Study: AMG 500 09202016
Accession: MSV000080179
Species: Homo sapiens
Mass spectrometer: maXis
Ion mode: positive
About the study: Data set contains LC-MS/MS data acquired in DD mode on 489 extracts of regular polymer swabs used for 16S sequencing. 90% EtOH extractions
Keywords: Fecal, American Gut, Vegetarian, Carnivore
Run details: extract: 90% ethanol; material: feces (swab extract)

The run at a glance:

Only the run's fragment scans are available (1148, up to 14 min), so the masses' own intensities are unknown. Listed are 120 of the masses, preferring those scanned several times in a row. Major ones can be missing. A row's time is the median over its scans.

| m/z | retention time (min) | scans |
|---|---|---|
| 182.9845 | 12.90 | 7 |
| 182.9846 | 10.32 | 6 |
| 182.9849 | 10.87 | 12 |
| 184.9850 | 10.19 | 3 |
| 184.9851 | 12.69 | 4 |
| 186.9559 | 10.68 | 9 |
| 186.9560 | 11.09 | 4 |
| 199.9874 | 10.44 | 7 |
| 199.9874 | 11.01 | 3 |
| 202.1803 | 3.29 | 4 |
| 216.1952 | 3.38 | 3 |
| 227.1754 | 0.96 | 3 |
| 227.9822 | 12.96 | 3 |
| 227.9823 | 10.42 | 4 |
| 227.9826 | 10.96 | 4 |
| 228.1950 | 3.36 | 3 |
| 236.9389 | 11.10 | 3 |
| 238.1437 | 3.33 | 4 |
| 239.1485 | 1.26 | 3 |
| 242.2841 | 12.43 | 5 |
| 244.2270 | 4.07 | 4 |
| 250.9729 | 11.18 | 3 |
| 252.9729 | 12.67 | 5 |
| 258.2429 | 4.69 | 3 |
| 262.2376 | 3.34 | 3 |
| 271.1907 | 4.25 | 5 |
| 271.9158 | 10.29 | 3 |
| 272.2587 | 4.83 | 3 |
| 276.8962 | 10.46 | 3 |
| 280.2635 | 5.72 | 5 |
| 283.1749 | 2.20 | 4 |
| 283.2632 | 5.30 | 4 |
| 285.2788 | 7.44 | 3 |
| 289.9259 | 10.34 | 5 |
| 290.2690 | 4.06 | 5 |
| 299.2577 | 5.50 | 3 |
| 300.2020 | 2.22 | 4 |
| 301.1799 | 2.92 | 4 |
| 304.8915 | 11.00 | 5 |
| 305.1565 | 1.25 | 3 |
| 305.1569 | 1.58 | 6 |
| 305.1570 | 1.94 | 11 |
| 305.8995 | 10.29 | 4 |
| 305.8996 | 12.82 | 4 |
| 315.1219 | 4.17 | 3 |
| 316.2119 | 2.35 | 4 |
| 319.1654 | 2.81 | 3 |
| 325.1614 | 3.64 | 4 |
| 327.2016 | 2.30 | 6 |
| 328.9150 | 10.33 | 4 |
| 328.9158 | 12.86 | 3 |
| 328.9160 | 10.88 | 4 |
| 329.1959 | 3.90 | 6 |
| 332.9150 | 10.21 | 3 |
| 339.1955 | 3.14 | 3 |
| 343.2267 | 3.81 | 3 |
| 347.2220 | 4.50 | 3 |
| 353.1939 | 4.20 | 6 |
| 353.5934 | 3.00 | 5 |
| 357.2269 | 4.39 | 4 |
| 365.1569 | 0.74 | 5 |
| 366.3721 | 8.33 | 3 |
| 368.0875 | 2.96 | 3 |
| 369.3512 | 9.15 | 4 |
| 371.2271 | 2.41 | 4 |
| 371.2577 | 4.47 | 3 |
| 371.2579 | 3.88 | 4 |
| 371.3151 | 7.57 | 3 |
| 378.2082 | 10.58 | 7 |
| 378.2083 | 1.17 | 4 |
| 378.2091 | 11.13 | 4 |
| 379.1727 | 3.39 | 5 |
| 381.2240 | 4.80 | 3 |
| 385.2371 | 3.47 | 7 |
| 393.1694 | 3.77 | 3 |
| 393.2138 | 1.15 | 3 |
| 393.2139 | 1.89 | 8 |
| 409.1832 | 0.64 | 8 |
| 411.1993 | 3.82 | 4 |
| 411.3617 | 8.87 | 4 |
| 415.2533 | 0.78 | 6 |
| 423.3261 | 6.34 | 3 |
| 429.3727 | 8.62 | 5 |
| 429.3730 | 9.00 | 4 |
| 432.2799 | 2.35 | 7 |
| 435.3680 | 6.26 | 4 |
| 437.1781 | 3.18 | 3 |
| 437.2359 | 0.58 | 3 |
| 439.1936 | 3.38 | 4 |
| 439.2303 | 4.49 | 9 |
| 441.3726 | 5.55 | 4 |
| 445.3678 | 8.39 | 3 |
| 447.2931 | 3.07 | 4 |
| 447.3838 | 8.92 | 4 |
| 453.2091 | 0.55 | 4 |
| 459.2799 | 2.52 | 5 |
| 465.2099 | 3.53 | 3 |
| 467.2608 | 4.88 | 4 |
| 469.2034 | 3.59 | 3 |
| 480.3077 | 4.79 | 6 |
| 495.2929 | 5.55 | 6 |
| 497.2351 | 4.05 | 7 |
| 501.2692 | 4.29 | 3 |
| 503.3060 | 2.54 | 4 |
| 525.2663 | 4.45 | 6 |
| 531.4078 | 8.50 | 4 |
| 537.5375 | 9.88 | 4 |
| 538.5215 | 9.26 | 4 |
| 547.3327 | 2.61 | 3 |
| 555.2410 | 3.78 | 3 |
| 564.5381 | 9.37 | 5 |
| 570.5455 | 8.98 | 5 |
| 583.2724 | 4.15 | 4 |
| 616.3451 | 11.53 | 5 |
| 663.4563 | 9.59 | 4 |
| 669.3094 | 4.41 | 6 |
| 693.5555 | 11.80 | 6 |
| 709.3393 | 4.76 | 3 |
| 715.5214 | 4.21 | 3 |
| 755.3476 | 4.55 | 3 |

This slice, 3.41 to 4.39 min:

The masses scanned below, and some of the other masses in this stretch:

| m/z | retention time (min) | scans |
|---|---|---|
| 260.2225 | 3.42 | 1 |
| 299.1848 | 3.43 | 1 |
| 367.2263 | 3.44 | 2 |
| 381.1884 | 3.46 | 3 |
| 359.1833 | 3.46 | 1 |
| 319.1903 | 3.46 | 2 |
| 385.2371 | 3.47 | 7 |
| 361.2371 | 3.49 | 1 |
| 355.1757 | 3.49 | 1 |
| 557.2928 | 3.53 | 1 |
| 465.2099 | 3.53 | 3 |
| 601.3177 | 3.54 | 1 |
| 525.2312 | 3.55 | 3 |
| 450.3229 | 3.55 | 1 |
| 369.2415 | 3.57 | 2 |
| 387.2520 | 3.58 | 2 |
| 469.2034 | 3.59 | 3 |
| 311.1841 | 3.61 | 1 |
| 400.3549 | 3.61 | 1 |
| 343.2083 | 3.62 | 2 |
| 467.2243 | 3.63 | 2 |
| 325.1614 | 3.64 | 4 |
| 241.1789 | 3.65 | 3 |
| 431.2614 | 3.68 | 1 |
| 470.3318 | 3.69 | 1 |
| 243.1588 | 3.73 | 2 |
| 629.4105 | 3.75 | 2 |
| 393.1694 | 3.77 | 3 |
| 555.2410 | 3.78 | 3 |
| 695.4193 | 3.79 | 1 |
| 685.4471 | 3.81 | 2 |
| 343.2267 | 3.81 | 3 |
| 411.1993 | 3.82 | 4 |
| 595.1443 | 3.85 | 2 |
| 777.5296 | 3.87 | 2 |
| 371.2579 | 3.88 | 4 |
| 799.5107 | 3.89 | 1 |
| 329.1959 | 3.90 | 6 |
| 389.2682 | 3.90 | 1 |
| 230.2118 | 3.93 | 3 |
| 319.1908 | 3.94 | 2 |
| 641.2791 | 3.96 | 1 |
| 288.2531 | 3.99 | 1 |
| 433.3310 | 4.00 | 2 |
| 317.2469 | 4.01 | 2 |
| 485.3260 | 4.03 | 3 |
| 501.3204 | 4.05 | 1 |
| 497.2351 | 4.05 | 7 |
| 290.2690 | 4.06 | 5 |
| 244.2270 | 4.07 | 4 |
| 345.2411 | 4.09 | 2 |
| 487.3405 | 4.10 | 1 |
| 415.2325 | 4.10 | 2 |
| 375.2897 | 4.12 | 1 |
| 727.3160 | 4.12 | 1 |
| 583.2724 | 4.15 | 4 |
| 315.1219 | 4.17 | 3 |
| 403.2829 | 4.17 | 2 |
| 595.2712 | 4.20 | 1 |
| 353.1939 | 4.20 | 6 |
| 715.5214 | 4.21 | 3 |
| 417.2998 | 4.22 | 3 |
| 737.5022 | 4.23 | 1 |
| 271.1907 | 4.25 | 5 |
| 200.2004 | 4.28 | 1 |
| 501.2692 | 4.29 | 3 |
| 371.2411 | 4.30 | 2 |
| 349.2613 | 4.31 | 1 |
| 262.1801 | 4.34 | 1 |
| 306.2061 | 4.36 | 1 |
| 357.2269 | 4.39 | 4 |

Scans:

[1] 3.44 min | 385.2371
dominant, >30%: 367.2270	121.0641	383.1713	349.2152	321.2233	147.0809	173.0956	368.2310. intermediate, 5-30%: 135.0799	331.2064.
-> Likely formula C24H32O4 ([M+H]+, ion C24H33O4+).
Possible structures for C24H32O4 [M+H]+ (probability):
  CC(CCC(=O)O)C1CCC2C3CCC4=CC(=O)C=CC4(C)C3CC(=O)C12C (0.29)
  CC12C=CC(=O)C=C1CCC1C2CCC2(C)C1C1CCC1C2(O)CCC(=O)O (0.07)
  not listed (0.64)
Peak assignments:
  121.0641: C8H9O+
  135.0799: C9H11O+
  173.0956: C12H13O+
  349.2152: C24H29O2+ (loss of 2 H2O)
  367.2270: C24H31O3+ (loss of H2O)

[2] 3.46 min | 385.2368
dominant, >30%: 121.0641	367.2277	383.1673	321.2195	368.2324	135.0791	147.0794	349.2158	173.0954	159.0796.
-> Likely formula C24H32O4 ([M+H]+, ion C24H33O4+).
Possible structures for C24H32O4 [M+H]+ (probability):
  CC(CCC(=O)O)C1CCC2C3CCC4=CC(=O)C=CC4(C)C3CC(=O)C12C (0.29)
  CC12C=CC(=O)C=C1CCC1C2CCC2(C)C1C1CCC1C2(O)CCC(=O)O (0.07)
  not listed (0.64)
Peak assignments:
  121.0641: C8H9O+
  135.0791: C9H11O+
  147.0794: C10H11O+
  159.0796: C11H11O+
  173.0954: C12H13O+
  321.2195: C23H29O+ (loss of CH2O2 + H2O)
  349.2158: C24H29O2+ (loss of 2 H2O)
  368.2324: C24H32O3+•

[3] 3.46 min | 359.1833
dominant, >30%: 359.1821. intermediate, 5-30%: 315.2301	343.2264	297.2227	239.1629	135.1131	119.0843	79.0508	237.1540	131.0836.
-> Small ions: 119.0843 C9H11+.

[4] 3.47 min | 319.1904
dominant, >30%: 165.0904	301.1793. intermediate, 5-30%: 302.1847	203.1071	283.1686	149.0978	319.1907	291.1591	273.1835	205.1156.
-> The ion is C19H27O4+.
Peak assignments:
  165.0904: C10H13O2+ (loss of C9H14O2)
  273.1835: C18H25O2+ (loss of CH2O2)
  283.1686: C19H23O2+ (loss of 2 H2O)
  291.1591: C17H23O4+ (loss of C2H4)
  301.1793: C19H25O3+ (loss of H2O)
  319.1907: precursor

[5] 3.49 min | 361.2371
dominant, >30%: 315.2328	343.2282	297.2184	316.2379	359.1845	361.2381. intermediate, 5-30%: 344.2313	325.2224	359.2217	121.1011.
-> Likely formula C22H32O4 ([M+H]+, ion C22H33O4+).

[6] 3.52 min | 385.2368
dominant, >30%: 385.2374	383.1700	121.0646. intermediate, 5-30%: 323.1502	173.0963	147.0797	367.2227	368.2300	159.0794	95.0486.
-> Tentative composition C24H33O4+.
Possible structures for C24H32O4 [M+H]+ (probability):
  CC(=O)OC1CC2C(CCC3=CC(=O)C=CC32C)C2CCC(C(C)C=O)C12C (0.04)
  CC12C=CC(=O)C=C1CCC1C2CCC2(C)C1C1CCC1C2(O)CCC(=O)O (0.04)
  CC12CCC(=O)C=C1C=CC1C2CCC2(C)C1C1CCC1C2(O)CCC(=O)O (0.03)
  not listed (0.89)
Peak assignments:
  95.0486: C6H7O+
  121.0646: C8H9O+
  147.0797: C10H11O+
  159.0794: C11H11O+
  173.0963: C12H13O+
  367.2227: C24H31O3+ (loss of H2O)
  385.2374: precursor

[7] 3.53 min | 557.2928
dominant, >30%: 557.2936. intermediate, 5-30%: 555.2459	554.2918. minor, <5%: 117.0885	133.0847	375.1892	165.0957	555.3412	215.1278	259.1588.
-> Unassigned.

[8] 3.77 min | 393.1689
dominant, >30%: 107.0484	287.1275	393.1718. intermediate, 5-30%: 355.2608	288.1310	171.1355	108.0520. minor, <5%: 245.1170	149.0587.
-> Likely formula C24H24O5 ([M+H]+, ion C24H25O5+). Likely class: Linear 1,3-diarylpropanoids.
Peak assignments:
  107.0484: C7H7O+
  149.0587: C9H9O2+
  245.1170: C15H17O3+ (loss of C9H8O2)
  287.1275: C17H19O4+ (loss of C7H6O)
  393.1718: precursor

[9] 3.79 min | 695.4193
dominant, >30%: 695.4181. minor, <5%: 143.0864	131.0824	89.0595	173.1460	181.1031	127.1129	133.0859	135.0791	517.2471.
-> The ion is C32H64NaO14+. Another ion of the same compound would help confirm this.

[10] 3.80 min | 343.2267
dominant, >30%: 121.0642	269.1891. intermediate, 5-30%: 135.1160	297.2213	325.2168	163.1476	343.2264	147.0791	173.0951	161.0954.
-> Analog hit: testolactone | CC12CCC3C(CC=C4CC(=O)C=CC43C)C1CCC(=O)O2 | [M+H]+ | delta +42.0470 | +C3H6. (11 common, 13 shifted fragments) Likely C22H30O3, observed as [M+H]+. Treat the relationship as a lead only.
Peak assignments:
  121.0642: C8H9O+
  135.1160: C10H15+
  147.0791: C10H11O+ (loss of C12H20O2)
  161.0954: C11H13O+ (loss of C11H18O2)
  163.1476: C12H19+ (loss of C10H12O3)
  173.0951: C12H13O+ (loss of C10H18O2)
  343.2264: precursor

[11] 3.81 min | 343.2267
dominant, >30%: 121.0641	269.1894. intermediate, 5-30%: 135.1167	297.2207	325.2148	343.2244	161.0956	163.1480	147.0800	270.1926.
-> The ion is C22H31O3+.
Peak assignments:
  121.0641: C8H9O+
  135.1167: C10H15+
  147.0800: C10H11O+ (loss of C12H20O2)
  161.0956: C11H13O+ (loss of C11H18O2)
  163.1480: C12H19+ (loss of C10H12O3)
  269.1894: C19H25O+ (loss of C3H6O2)
  297.2207: C21H29O+ (loss of CH2O2)
  325.2148: C22H29O2+ (loss of H2O)
  343.2244: precursor

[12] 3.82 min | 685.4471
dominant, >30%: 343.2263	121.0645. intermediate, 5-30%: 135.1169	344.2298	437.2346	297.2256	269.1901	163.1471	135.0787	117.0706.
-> Elutes with scan 10, and together they fit one molecule, C22H30O3, as [M+H]+ there and [2M+H]+ here. So this ion is probably C44H61O6+.
Peak assignments:
  121.0645: C8H9O+
  135.1169: C10H15+
  163.1471: C12H19+
  269.1901: C19H25O+
  343.2263: C22H31O3+

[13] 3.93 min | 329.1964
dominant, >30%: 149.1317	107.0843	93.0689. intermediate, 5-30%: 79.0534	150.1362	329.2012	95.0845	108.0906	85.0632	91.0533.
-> Likely formula C17H28O6 ([M+H]+, ion C17H29O6+).
Peak assignments:
  79.0534: C6H7+
  91.0533: C7H7+
  93.0689: C7H9+
  95.0845: C7H11+
  107.0843: C8H11+
  149.1317: C11H17+ (loss of C6H12O6)

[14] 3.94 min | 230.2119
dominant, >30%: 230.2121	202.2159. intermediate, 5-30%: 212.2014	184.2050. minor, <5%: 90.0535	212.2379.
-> Mass differences fit H2O to 212.2014, CO to 202.2159, CH2O2 to 184.2050. Small ions: 90.0535 C3H8NO2+.

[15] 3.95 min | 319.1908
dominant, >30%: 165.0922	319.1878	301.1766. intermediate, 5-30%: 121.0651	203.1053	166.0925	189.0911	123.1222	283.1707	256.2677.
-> Tentative composition C19H27O4+.

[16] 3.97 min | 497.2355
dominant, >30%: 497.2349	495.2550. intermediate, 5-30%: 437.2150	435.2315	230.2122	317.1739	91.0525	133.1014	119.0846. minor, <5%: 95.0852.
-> Small ions: 133.1014 C10H13+, 119.0846 C9H11+, 95.0852 C7H11+.

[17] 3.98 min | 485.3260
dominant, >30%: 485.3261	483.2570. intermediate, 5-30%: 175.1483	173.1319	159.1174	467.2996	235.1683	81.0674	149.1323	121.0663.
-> The ion is C30H45O5+.

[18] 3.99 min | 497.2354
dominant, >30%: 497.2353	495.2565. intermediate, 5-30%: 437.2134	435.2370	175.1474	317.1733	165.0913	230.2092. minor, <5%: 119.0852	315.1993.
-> Tentative composition C23H38NaO10+. Another ion of the same compound would help confirm this.

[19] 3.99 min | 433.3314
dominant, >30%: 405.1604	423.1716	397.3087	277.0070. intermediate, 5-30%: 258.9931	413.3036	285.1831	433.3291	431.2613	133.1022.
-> Tentative composition C27H45O4+. Some main peaks are unassigned, so the spectrum may be mixed.

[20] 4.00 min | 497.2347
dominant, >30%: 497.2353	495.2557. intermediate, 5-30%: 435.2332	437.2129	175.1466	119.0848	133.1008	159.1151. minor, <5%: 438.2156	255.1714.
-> Tentative composition C23H38NaO10+.

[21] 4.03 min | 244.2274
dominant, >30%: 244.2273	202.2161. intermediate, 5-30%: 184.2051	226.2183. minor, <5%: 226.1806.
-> [M+H]+ of C14H29NO2; a weak lead is N-lauroylethanolamine, CCCCCCCCCCCC(=O)NCCO or something close to it. This scan alone may not settle the call.
Possible structures for C14H29NO2 [M+H]+ (probability):
  N-lauroylethanolamine, CCCCCCCCCCCC(=O)NCCO (0.19)
  not listed (0.81)
Peak assignments:
  184.2051: C12H26N+ (loss of C2H4O2)
  202.2161: C12H28NO+ (loss of C2H2O)
  244.2273: precursor

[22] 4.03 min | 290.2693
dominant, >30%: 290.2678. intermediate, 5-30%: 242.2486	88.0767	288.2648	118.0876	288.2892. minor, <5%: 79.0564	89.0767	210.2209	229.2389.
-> The ion is C16H36NO3+. This scan alone may not settle the call.

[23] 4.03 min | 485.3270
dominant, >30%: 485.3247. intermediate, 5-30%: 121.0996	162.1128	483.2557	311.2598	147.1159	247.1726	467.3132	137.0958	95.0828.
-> Mass differences fit H2O to 467.3132. Small ions: 147.1159 C11H15+, 137.0958 C9H13O+.

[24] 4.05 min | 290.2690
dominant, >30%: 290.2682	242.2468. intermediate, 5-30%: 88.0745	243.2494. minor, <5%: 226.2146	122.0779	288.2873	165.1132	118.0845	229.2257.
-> The ion is C16H36NO3+. This scan alone may not settle the call.
Peak assignments:
  88.0745: C4H10NO+
  226.2146: C14H28NO+
  242.2468: C15H32NO+ (loss of CH4O2)
  290.2682: precursor

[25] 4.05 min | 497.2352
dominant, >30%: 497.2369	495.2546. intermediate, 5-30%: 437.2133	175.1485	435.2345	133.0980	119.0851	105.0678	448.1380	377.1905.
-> Mass differences fit C2H4O2 to 437.2133. Small ions: 119.0851 C9H11+.

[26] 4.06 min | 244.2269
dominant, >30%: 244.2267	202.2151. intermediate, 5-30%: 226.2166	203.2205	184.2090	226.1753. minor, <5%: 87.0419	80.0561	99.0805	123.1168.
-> [M+H]+ of C14H29NO2; a weak lead is N-lauroylethanolamine, CCCCCCCCCCCC(=O)NCCO or something close to it. This scan alone may not settle the call.
Possible structures for C14H29NO2 [M+H]+ (probability):
  N-lauroylethanolamine, CCCCCCCCCCCC(=O)NCCO (0.19)
  not listed (0.81)
Peak assignments:
  99.0805: C6H11O+ (loss of C8H19NO)
  123.1168: C9H15+
  202.2151: C12H28NO+ (loss of C2H2O)
  226.2166: C14H28NO+ (loss of H2O)
  244.2267: precursor

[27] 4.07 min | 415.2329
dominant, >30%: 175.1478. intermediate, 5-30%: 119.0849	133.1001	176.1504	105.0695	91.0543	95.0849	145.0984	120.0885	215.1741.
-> Likely formula C21H34O8 ([M+H]+, ion C21H35O8+).
Possible structures for C21H34O8 [M+H]+ (probability):
  CC(=O)OC(C)C=CC1=C(C)CC(OC2OC(CO)C(O)C(O)C2O)CC1(C)C (in silico) (0.11)
  not listed (0.89)
Peak assignments:
  91.0543: C7H7+
  95.0849: C7H11+
  105.0695: C8H9+
  119.0849: C9H11+
  133.1001: C10H13+
  175.1478: C13H19+

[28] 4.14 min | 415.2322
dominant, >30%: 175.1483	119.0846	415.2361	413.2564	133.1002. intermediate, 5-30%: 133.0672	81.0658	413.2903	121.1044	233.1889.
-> Tentative composition C21H35O8+. This scan alone may not settle the call.
Peak assignments:
  119.0846: C9H11+
  133.1002: C10H13+
  175.1483: C13H19+
  233.1889: C16H25O+ (loss of C5H10O7)

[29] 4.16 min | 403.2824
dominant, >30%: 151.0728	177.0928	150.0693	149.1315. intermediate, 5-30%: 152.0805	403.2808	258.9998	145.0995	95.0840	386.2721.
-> Tentative composition C25H39O4+. This scan alone may not settle the call. Some main peaks are unassigned, so the spectrum may be mixed.

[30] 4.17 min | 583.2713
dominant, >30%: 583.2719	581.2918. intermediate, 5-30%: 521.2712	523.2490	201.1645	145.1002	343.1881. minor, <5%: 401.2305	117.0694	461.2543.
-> Mass differences fit C2H4O2 to 523.2490. Small ions: 145.1002 C11H13+, 117.0694 C9H9+.

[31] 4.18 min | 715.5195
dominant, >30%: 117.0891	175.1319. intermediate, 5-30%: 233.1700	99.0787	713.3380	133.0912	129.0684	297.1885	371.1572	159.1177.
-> The ion is C36H75O13+. Some main peaks are unassigned, so the spectrum may be mixed.

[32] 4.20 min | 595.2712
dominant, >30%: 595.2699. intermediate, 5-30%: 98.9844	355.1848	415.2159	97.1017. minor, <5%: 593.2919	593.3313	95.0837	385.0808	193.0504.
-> Small ions: 97.1017 C7H13+.

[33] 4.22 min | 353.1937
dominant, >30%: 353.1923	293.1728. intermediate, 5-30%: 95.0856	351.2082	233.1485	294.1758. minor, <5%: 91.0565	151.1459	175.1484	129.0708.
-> Tentative composition C17H30NaO6+.
Peak assignments:
  95.0856: C7H11+
  175.1484: C13H19+
  233.1485: C13H22NaO2+ (loss of C4H8O4)
  293.1728: C17H25O4+
  353.1923: precursor

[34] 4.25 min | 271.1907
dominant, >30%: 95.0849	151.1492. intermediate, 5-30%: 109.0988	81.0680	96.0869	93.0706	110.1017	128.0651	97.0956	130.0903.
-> The ion is C15H27O4+. This scan alone may not settle the call.

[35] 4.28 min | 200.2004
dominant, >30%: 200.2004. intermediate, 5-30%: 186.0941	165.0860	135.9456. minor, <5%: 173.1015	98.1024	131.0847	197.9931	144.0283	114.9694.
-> Tentative composition C12H26NO+.

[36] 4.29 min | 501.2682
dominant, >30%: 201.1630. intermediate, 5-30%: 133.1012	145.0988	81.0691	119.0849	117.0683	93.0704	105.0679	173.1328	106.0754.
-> Likely formula C25H40O10 ([M+H]+, ion C25H41O10+).
Peak assignments:
  81.0691: C6H9+
  93.0704: C7H9+
  117.0683: C9H9+
  119.0849: C9H11+
  133.1012: C10H13+
  201.1630: C15H21+

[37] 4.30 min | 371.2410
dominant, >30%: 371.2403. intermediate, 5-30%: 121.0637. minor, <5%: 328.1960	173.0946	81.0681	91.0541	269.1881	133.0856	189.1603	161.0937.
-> Small ions: 133.0856 C6H13O3+, 91.0541 C7H7+.

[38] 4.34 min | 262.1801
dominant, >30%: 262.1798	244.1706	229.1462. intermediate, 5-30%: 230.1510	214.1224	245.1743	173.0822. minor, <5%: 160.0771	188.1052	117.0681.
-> The ion is C16H24NO2+. This scan alone may not settle the call.

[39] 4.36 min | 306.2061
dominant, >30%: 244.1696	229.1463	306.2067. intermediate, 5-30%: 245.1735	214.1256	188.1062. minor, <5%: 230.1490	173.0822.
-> Likely formula C18H27NO3 ([M+H]+, ion C18H28NO3+).
Peak assignments:
  188.1062: C12H14NO+ (loss of C6H14O2)
  229.1463: C15H19NO+•
  244.1696: C16H22NO+ (loss of C2H6O2)
  306.2067: precursor

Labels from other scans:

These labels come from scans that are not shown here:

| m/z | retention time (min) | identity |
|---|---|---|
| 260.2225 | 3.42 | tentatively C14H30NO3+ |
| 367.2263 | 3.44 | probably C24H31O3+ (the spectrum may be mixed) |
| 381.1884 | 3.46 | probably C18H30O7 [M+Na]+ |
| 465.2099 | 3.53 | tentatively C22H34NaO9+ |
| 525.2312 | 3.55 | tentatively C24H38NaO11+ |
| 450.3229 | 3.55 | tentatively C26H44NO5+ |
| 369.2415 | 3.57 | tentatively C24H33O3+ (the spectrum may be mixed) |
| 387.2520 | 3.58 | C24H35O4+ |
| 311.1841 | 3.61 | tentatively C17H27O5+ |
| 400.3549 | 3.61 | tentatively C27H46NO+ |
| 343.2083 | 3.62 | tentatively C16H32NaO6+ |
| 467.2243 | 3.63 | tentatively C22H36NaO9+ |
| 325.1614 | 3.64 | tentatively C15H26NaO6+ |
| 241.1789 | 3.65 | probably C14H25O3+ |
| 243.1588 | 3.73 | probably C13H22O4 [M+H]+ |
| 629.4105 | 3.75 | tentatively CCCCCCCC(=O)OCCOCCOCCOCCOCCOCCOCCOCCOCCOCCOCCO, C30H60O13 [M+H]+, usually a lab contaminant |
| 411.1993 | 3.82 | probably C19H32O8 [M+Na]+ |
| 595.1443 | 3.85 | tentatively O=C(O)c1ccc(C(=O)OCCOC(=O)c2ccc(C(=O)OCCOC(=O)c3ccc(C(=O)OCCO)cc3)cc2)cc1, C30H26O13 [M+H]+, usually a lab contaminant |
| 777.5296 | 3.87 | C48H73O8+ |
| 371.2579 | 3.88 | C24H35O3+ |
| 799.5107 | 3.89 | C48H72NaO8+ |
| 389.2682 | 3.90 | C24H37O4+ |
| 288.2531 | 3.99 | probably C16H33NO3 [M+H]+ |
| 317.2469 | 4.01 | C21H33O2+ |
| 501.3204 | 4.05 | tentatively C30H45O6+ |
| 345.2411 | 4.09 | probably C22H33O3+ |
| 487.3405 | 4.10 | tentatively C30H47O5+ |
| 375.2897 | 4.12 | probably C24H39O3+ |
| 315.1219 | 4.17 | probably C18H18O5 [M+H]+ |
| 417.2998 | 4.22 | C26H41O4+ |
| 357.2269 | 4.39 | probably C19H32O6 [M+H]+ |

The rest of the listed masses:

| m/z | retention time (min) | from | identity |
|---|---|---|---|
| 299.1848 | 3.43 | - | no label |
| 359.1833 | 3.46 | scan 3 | no label |
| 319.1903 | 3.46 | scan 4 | C19H27O4+ |
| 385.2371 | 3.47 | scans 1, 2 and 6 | probably C24H32O4 [M+H]+ |
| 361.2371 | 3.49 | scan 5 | probably C22H32O4 [M+H]+ |
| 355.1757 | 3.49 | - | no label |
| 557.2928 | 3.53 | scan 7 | no label |
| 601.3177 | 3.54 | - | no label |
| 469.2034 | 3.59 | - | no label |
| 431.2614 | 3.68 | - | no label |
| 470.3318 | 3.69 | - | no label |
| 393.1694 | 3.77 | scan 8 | probably C24H24O5 [M+H]+ |
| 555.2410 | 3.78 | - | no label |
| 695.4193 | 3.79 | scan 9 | probably C32H64NaO14+ |
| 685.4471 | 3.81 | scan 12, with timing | probably [2M+H]+ of the molecule that gives 343.2267 (C22H30O3) |
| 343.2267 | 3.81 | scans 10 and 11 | probably C22H30O3 [M+H]+ |
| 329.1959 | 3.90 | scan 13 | probably C17H28O6 [M+H]+ |
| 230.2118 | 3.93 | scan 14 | no label |
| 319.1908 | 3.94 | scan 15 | tentatively C19H27O4+ |
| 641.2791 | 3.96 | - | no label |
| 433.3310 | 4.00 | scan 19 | tentatively C27H45O4+ (the spectrum may be mixed) |
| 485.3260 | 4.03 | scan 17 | probably C30H45O5+ |
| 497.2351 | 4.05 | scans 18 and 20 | tentatively C23H38NaO10+ |
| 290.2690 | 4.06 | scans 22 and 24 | probably C16H36NO3+ |
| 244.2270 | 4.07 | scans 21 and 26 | tentatively N-lauroylethanolamine or an isomer, C14H29NO2 [M+H]+ |
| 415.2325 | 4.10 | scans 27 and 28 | probably C21H34O8 [M+H]+ |
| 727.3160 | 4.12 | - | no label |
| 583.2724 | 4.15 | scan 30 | no label |
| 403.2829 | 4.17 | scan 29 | tentatively C25H39O4+ (the spectrum may be mixed) |
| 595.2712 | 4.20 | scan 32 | no label |
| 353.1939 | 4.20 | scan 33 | tentatively C17H30NaO6+ |
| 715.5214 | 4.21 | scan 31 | probably C36H75O13+ (the spectrum may be mixed) |
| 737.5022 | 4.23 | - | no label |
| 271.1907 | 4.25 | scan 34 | probably C15H27O4+ |
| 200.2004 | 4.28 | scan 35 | tentatively C12H26NO+ |
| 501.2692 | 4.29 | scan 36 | probably C25H40O10 [M+H]+ |
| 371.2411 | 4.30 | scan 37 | no label |
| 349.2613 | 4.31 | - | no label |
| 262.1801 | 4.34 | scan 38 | probably C16H24NO2+ |
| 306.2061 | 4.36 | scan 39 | probably C18H27NO3 [M+H]+ |

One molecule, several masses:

- At 3.81 min, 2 masses probably come from one molecule, C22H30O3: 343.2267 [M+H]+ and 685.4471 [2M+H]+.